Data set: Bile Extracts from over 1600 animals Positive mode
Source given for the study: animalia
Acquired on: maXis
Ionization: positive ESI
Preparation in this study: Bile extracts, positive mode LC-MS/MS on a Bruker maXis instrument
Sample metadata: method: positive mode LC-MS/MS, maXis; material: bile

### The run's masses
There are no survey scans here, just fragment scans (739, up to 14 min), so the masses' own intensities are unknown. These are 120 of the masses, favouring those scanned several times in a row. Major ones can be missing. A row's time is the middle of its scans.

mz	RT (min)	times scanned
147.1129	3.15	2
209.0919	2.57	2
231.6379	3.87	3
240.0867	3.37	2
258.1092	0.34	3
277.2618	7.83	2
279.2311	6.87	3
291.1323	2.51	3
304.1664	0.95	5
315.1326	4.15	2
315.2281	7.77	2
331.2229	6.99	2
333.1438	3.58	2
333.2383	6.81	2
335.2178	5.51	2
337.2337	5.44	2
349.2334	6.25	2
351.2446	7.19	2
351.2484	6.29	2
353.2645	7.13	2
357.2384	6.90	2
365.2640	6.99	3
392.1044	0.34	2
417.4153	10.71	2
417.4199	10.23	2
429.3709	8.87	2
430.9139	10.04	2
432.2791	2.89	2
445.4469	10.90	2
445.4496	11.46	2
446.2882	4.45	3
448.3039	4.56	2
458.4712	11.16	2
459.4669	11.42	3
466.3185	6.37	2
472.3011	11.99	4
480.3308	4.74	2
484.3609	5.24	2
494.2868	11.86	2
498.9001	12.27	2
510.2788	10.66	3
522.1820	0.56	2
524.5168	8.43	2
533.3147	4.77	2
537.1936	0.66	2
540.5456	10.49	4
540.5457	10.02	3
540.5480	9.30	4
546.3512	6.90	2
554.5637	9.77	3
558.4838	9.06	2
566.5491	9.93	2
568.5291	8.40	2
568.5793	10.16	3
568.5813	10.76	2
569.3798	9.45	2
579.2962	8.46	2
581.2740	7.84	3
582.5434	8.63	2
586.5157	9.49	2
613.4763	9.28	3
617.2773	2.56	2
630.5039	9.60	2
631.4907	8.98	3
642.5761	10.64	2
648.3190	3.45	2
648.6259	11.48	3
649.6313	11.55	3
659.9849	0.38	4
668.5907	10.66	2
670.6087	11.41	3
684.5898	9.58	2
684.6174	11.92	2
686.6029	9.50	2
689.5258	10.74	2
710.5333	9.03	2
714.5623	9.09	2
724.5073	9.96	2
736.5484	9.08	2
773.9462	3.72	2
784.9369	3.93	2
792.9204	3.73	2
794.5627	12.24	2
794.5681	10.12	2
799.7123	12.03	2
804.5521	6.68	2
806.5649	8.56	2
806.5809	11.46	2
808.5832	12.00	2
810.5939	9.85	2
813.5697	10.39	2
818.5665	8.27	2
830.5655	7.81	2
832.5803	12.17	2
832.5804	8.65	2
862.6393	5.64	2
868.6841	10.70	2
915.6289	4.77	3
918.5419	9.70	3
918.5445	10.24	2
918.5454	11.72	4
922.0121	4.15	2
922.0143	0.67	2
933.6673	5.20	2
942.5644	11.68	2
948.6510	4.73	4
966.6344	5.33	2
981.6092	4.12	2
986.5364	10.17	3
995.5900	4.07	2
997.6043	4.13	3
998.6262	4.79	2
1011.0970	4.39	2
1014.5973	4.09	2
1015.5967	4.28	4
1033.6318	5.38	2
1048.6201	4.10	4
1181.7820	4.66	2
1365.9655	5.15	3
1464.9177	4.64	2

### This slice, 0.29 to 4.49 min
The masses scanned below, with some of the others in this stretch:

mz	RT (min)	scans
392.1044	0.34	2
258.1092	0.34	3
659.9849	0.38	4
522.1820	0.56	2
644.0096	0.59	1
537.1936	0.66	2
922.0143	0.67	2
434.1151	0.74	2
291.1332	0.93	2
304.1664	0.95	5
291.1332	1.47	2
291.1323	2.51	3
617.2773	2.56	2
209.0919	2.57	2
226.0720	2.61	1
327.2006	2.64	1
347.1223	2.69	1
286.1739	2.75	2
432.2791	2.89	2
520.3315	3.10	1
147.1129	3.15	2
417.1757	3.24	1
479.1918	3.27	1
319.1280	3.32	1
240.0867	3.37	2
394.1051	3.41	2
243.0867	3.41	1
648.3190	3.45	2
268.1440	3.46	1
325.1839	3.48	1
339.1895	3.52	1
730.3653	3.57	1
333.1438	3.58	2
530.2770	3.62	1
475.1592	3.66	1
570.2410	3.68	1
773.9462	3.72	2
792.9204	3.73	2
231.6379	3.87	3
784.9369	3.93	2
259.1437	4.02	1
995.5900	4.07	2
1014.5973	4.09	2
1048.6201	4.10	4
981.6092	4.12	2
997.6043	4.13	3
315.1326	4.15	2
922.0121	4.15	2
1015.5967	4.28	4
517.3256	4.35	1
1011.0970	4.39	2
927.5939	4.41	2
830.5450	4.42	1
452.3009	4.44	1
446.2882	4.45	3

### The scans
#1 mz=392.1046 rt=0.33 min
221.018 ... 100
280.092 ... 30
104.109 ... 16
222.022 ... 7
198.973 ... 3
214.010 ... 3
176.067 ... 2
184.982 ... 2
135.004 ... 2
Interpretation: No confident match or formula.

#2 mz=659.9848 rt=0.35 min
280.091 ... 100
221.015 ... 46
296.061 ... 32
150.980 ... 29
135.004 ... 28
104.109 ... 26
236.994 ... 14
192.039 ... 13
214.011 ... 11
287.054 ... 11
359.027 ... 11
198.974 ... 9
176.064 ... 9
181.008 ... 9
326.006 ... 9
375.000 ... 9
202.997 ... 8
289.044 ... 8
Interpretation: Likely inorganic or metal-containing ion. A better scan would help confirm this. Confidence 0.56.

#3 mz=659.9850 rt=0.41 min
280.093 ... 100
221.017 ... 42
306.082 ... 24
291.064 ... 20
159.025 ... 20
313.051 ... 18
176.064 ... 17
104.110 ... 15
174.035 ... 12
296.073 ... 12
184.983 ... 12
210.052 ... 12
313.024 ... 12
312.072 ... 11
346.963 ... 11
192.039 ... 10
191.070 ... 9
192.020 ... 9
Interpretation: Likely inorganic or metal-containing ion. A better scan would help confirm this. Confidence 0.53.

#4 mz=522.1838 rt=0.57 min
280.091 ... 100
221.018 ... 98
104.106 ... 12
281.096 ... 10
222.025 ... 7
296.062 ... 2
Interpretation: Formula candidates: C20H33N3O11P+, score 0.09. Low-mass fragments fit 104.106 C5H14NO+.

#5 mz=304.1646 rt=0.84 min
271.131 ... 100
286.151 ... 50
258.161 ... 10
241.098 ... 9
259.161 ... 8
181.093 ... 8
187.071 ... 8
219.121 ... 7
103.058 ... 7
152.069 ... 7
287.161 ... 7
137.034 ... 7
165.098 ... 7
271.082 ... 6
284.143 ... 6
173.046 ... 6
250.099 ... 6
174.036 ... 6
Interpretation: Tentative composition C16H22N3O3+. Confidence 0.54.
Fragment ions:
m/z 137.034 C6H5N2O2+
m/z 241.098 C14H13N2O2+
m/z 258.161 C15H20N3O+

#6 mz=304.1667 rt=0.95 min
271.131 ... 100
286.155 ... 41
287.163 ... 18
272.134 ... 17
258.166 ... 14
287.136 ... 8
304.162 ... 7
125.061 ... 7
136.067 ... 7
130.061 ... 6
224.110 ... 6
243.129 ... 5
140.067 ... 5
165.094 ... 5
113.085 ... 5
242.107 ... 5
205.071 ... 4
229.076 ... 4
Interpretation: Formula candidates: C14H27NO4P+, score 0.82; C16H22N3O3+, score 0.10. The first would be C14H26NO4P as [M+H]+. Low-mass fragments fit 125.061 C7H9O2+.

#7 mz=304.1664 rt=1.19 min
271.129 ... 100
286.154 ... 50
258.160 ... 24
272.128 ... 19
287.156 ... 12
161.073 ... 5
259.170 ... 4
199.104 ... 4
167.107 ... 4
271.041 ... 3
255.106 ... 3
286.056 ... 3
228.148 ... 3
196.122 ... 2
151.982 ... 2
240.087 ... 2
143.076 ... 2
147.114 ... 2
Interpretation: Formula candidates: C16H22N3O3+, score 0.61. The first would be C16H21N3O3 as [M+H]+. Assuming C16H22N3O3+: peaks explained: 286.154 C16H20N3O2+, 258.160 C15H20N3O+. Precursor loses CH2O2 to 258.160.

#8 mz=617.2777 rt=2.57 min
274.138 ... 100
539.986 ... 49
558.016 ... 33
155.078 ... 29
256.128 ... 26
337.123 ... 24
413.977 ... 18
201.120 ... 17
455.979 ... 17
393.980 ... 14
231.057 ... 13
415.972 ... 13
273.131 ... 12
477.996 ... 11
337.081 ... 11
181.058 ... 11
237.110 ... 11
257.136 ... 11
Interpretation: Likely formula C25H40N6O12 ([M+H]+, ion C25H41N6O12+). Confidence 0.86. Class: Polypeptides. A better scan would help confirm this.
Fragment ions:
m/z 256.128 C11H18N3O4+
m/z 274.138 C11H20N3O5+

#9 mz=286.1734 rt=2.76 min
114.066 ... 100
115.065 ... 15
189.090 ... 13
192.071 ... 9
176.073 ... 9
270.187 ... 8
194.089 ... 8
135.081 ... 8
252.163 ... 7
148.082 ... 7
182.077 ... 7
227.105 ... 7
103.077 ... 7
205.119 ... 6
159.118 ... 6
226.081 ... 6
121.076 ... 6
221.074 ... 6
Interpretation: No confident match or formula.

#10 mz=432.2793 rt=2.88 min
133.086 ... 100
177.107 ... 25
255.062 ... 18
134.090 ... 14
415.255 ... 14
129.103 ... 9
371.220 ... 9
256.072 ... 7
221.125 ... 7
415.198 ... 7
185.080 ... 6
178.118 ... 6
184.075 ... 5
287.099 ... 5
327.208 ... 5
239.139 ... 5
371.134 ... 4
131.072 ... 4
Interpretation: Likely Nonaethylene glycol, OCCOCCOCCOCCOCCOCCOCCOCCOCCO (C18H38O10, [M+NH4]+). Confidence 0.86. Class: Organooxygen compounds. A better scan would help confirm this.
Ranked candidates for C18H38O10 [M+NH4]+:
Nonaethylene glycol, OCCOCCOCCOCCOCCOCCOCCOCCOCCO 0.86
something else 0.14
Fragment ions:
m/z 133.086 C6H13O3+ (piece *CCOCCOCCO)
m/z 184.075 C12H10NO+
m/z 185.080 C9H13O4+
m/z 415.255 C18H39O10+

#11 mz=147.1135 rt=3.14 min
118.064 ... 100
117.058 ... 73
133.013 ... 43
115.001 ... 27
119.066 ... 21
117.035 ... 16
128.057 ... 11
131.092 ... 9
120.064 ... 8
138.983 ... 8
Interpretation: Ion formula C6H15N2O2+; adduct and structure open. Some main peaks are unassigned, so the spectrum may be mixed.

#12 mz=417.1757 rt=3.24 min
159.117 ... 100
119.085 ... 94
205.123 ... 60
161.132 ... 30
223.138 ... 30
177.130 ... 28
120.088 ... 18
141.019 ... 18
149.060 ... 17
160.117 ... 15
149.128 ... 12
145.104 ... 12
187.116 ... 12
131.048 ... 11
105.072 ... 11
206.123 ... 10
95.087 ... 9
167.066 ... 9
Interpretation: Tentative composition C19H29O10+. Confidence 0.83.
Fragment ions:
m/z 119.085 C9H11+
m/z 131.048 C9H7O+
m/z 141.019 C6H5O4+
m/z 149.060 C9H9O2+
m/z 159.117 C12H15+
m/z 161.132 C12H17+
m/z 205.123 C13H17O2+

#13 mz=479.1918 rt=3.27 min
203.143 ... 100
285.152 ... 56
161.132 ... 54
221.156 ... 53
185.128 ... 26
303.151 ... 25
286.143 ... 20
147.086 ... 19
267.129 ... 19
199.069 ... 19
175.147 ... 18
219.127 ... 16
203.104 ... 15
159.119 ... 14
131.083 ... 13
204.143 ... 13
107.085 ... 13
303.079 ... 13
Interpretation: Low-mass fragments fit 161.132 C12H17+, 107.085 C8H11+.

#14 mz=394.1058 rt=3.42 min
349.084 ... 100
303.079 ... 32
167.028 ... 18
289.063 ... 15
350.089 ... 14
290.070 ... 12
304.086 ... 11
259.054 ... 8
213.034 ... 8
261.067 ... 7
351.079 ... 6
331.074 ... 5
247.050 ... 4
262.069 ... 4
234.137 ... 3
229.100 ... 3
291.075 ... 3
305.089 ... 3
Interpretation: Tentative composition C17H20N3O6S+. Confidence 0.59.
Fragment ions:
m/z 167.028 C7H7N2OS+
m/z 259.054 C13H11N2O2S+
m/z 290.070 C11H16NO6S+
m/z 303.079 C15H15N2O3S+
m/z 331.074 C16H15N2O4S+
m/z 349.084 C16H17N2O5S+

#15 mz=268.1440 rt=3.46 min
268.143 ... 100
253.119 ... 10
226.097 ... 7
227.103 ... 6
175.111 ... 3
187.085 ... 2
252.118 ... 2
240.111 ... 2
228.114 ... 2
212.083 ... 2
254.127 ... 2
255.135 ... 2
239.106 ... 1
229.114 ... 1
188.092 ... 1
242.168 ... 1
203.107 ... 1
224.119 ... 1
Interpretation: Tentative composition C16H18N3O+. Confidence 0.67.
Fragment ions:
m/z 175.111 C12H15O+
m/z 187.085 C11H11N2O+
m/z 226.097 C13H12N3O+
m/z 228.114 C13H14N3O+
m/z 240.111 C14H14N3O+
m/z 254.127 C15H16N3O+
m/z 268.143 C16H18N3O+ (precursor)

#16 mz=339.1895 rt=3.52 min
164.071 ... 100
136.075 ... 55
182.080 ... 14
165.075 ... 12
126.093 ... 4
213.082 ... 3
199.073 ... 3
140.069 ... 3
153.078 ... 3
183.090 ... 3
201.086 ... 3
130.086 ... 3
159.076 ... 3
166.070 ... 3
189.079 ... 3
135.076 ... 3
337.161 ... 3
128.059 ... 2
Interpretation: Formula candidates: C17H27N2O5+, score 0.28.

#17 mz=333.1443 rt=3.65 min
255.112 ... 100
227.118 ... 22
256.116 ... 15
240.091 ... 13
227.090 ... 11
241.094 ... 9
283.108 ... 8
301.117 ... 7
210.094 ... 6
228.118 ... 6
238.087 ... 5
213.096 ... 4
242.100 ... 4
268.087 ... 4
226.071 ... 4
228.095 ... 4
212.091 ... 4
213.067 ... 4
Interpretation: Likely formula C17H20N2O5 ([M+H]+, ion C17H21N2O5+). Confidence 0.87.
Fragment ions:
m/z 226.071 C10H12NO5+
m/z 227.090 C11H15O5+
m/z 227.118 C14H15N2O+
m/z 238.087 C15H12NO2+
m/z 255.112 C15H15N2O2+
m/z 283.108 C16H15N2O3+
m/z 301.117 C16H17N2O4+

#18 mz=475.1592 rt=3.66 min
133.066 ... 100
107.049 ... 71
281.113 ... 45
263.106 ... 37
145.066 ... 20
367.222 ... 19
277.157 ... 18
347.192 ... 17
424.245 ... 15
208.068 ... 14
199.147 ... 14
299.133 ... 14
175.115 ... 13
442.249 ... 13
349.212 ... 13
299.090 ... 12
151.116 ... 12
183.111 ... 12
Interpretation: Tentative composition C24H27O10+.

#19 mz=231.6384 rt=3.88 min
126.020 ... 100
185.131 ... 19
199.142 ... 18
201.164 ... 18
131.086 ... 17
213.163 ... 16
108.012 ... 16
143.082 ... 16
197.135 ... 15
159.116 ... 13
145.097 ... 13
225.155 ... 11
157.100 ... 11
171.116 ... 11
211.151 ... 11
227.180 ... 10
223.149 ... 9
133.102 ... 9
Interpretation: No confident match or formula.

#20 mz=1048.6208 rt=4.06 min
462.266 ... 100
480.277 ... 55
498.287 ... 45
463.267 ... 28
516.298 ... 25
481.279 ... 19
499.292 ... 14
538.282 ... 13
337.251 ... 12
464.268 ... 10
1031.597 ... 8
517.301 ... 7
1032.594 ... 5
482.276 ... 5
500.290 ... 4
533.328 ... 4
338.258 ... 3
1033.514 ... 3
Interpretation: Tentative composition C52H94N3O14S2+. Another ion of the same compound would help confirm this. Confidence 0.89.
Fragment ions:
m/z 1031.597 C52H91N2O14S2+

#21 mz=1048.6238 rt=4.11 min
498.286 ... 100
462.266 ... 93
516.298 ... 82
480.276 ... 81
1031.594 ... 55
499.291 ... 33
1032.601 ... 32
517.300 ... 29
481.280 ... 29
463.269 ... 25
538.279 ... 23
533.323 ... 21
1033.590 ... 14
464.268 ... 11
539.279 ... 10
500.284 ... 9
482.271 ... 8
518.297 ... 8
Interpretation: Tentative composition C52H94N3O14S2+. Another ion of the same compound would help confirm this. Confidence 0.88.
Fragment ions:
m/z 1031.594 C52H91N2O14S2+

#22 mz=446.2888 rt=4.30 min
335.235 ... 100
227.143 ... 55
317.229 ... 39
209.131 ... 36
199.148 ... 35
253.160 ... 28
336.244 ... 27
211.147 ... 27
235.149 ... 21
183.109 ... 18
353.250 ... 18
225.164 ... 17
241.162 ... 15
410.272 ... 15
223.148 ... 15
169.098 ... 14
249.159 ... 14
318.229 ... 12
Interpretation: Ion formula C26H40NO5+; adduct and structure open. A better scan would help confirm this. Confidence 0.92.
Fragment ions:
m/z 199.148 C15H19+
m/z 209.131 C16H17+
m/z 211.147 C16H19+
m/z 223.148 C17H19+
m/z 225.164 C17H21+
m/z 227.143 C16H19O+
m/z 235.149 C18H19+
m/z 253.160 C18H21O+
m/z 318.229 C16H32NO5+
m/z 335.235 C24H31O+
m/z 410.272 C26H36NO3+

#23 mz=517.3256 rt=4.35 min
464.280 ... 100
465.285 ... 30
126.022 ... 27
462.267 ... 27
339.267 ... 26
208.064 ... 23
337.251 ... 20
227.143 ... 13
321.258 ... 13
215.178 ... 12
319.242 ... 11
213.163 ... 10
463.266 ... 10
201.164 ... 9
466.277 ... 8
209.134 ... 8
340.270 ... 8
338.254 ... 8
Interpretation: [M+NH4]+ of C26H45NO6S; best candidate, uncertain: Taurodeoxycholic acid, CC(CCC(=O)NCCS(=O)(=O)O)C1CCC2C3CCC4CC(O)CCC4(C)C3CC(O)C12C. Confidence 0.57. Class: Steroids and steroid derivatives.
Ranked candidates for C26H45NO6S [M+NH4]+:
Taurodeoxycholic acid, CC(CCC(=O)NCCS(=O)(=O)O)C1CCC2C3CCC4CC(O)CCC4(C)C3CC(O)C12C 0.57
CC(CCC(=O)NCCS(=O)(=O)O)C1CCC2C3C(O)CC4CCCCC4(C)C3CC(O)C12C 0.05
CC(CCC(=O)NCCS(=O)(=O)O)C1CCC2C1C(C)CC1C2C(O)CC2CC(O)CCC21C 0.04
something else 0.34
Fragment ions:
m/z 126.022 C2H8NO3S+
m/z 201.164 C15H21+
m/z 208.064 C7H14NO4S+
m/z 209.134 C16H17+
m/z 213.163 C16H21+
m/z 215.178 C16H23+
m/z 227.143 C16H19O+
m/z 339.267 C24H35O+
m/z 464.280 C26H42NO4S+

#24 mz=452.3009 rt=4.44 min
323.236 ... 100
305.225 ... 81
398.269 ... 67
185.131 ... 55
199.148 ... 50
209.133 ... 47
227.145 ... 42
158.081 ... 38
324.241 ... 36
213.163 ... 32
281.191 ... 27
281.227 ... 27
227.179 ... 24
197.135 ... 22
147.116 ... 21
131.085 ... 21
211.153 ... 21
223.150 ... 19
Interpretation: Ion formula C25H42NO6+; adduct and structure open. Confidence 0.96. Class: Steroids and steroid derivatives.
Fragment ions:
m/z 131.085 C10H11+
m/z 147.116 C11H15+
m/z 158.081 C7H12NO3+
m/z 185.131 C14H17+
m/z 199.148 C15H19+
m/z 209.133 C16H17+
m/z 213.163 C16H21+
m/z 227.179 C17H23+
m/z 305.225 C23H29+
m/z 323.236 C23H31O+
m/z 398.269 C25H36NO3+

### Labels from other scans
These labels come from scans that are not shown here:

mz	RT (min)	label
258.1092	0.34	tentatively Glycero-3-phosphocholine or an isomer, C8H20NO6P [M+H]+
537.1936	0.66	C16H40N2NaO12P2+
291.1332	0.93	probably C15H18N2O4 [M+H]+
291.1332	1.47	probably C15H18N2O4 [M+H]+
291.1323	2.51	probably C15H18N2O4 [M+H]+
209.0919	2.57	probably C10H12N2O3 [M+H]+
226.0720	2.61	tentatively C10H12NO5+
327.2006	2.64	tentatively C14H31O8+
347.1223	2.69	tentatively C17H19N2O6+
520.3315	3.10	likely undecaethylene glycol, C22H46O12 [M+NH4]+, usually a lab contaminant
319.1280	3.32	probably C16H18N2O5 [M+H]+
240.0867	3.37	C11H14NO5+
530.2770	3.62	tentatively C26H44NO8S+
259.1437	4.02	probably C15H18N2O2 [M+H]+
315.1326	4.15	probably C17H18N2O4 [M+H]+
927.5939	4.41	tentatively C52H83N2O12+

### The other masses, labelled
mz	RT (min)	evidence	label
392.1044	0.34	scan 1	unassigned
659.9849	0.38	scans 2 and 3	probably an inorganic or metal-containing ion
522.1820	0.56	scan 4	unassigned
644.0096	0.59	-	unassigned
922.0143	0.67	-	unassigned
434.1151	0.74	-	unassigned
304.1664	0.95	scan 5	tentatively C16H22N3O3+
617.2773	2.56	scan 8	probably C25H40N6O12 [M+H]+
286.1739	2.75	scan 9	unassigned
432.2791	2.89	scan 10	likely Nonaethylene glycol, C18H38O10 [M+NH4]+, usually a lab contaminant
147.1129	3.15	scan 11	probably C6H15N2O2+ (the spectrum may be mixed)
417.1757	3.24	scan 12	tentatively C19H29O10+
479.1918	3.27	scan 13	unassigned
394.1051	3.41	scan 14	tentatively C17H20N3O6S+
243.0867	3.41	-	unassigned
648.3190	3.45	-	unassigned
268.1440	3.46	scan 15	tentatively C16H18N3O+
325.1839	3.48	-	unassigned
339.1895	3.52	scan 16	unassigned
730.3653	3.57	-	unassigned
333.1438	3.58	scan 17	probably C17H20N2O5 [M+H]+
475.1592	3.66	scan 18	tentatively C24H27O10+
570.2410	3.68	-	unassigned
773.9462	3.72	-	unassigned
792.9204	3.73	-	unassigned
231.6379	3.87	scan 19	unassigned
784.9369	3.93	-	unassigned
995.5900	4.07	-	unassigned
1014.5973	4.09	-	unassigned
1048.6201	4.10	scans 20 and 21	tentatively C52H94N3O14S2+
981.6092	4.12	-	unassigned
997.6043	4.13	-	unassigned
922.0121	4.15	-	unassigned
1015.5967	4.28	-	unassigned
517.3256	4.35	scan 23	tentatively Taurodeoxycholic acid, C26H45NO6S [M+NH4]+
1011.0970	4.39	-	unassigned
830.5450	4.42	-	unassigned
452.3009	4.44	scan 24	C25H42NO6+
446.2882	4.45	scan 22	probably C26H40NO5+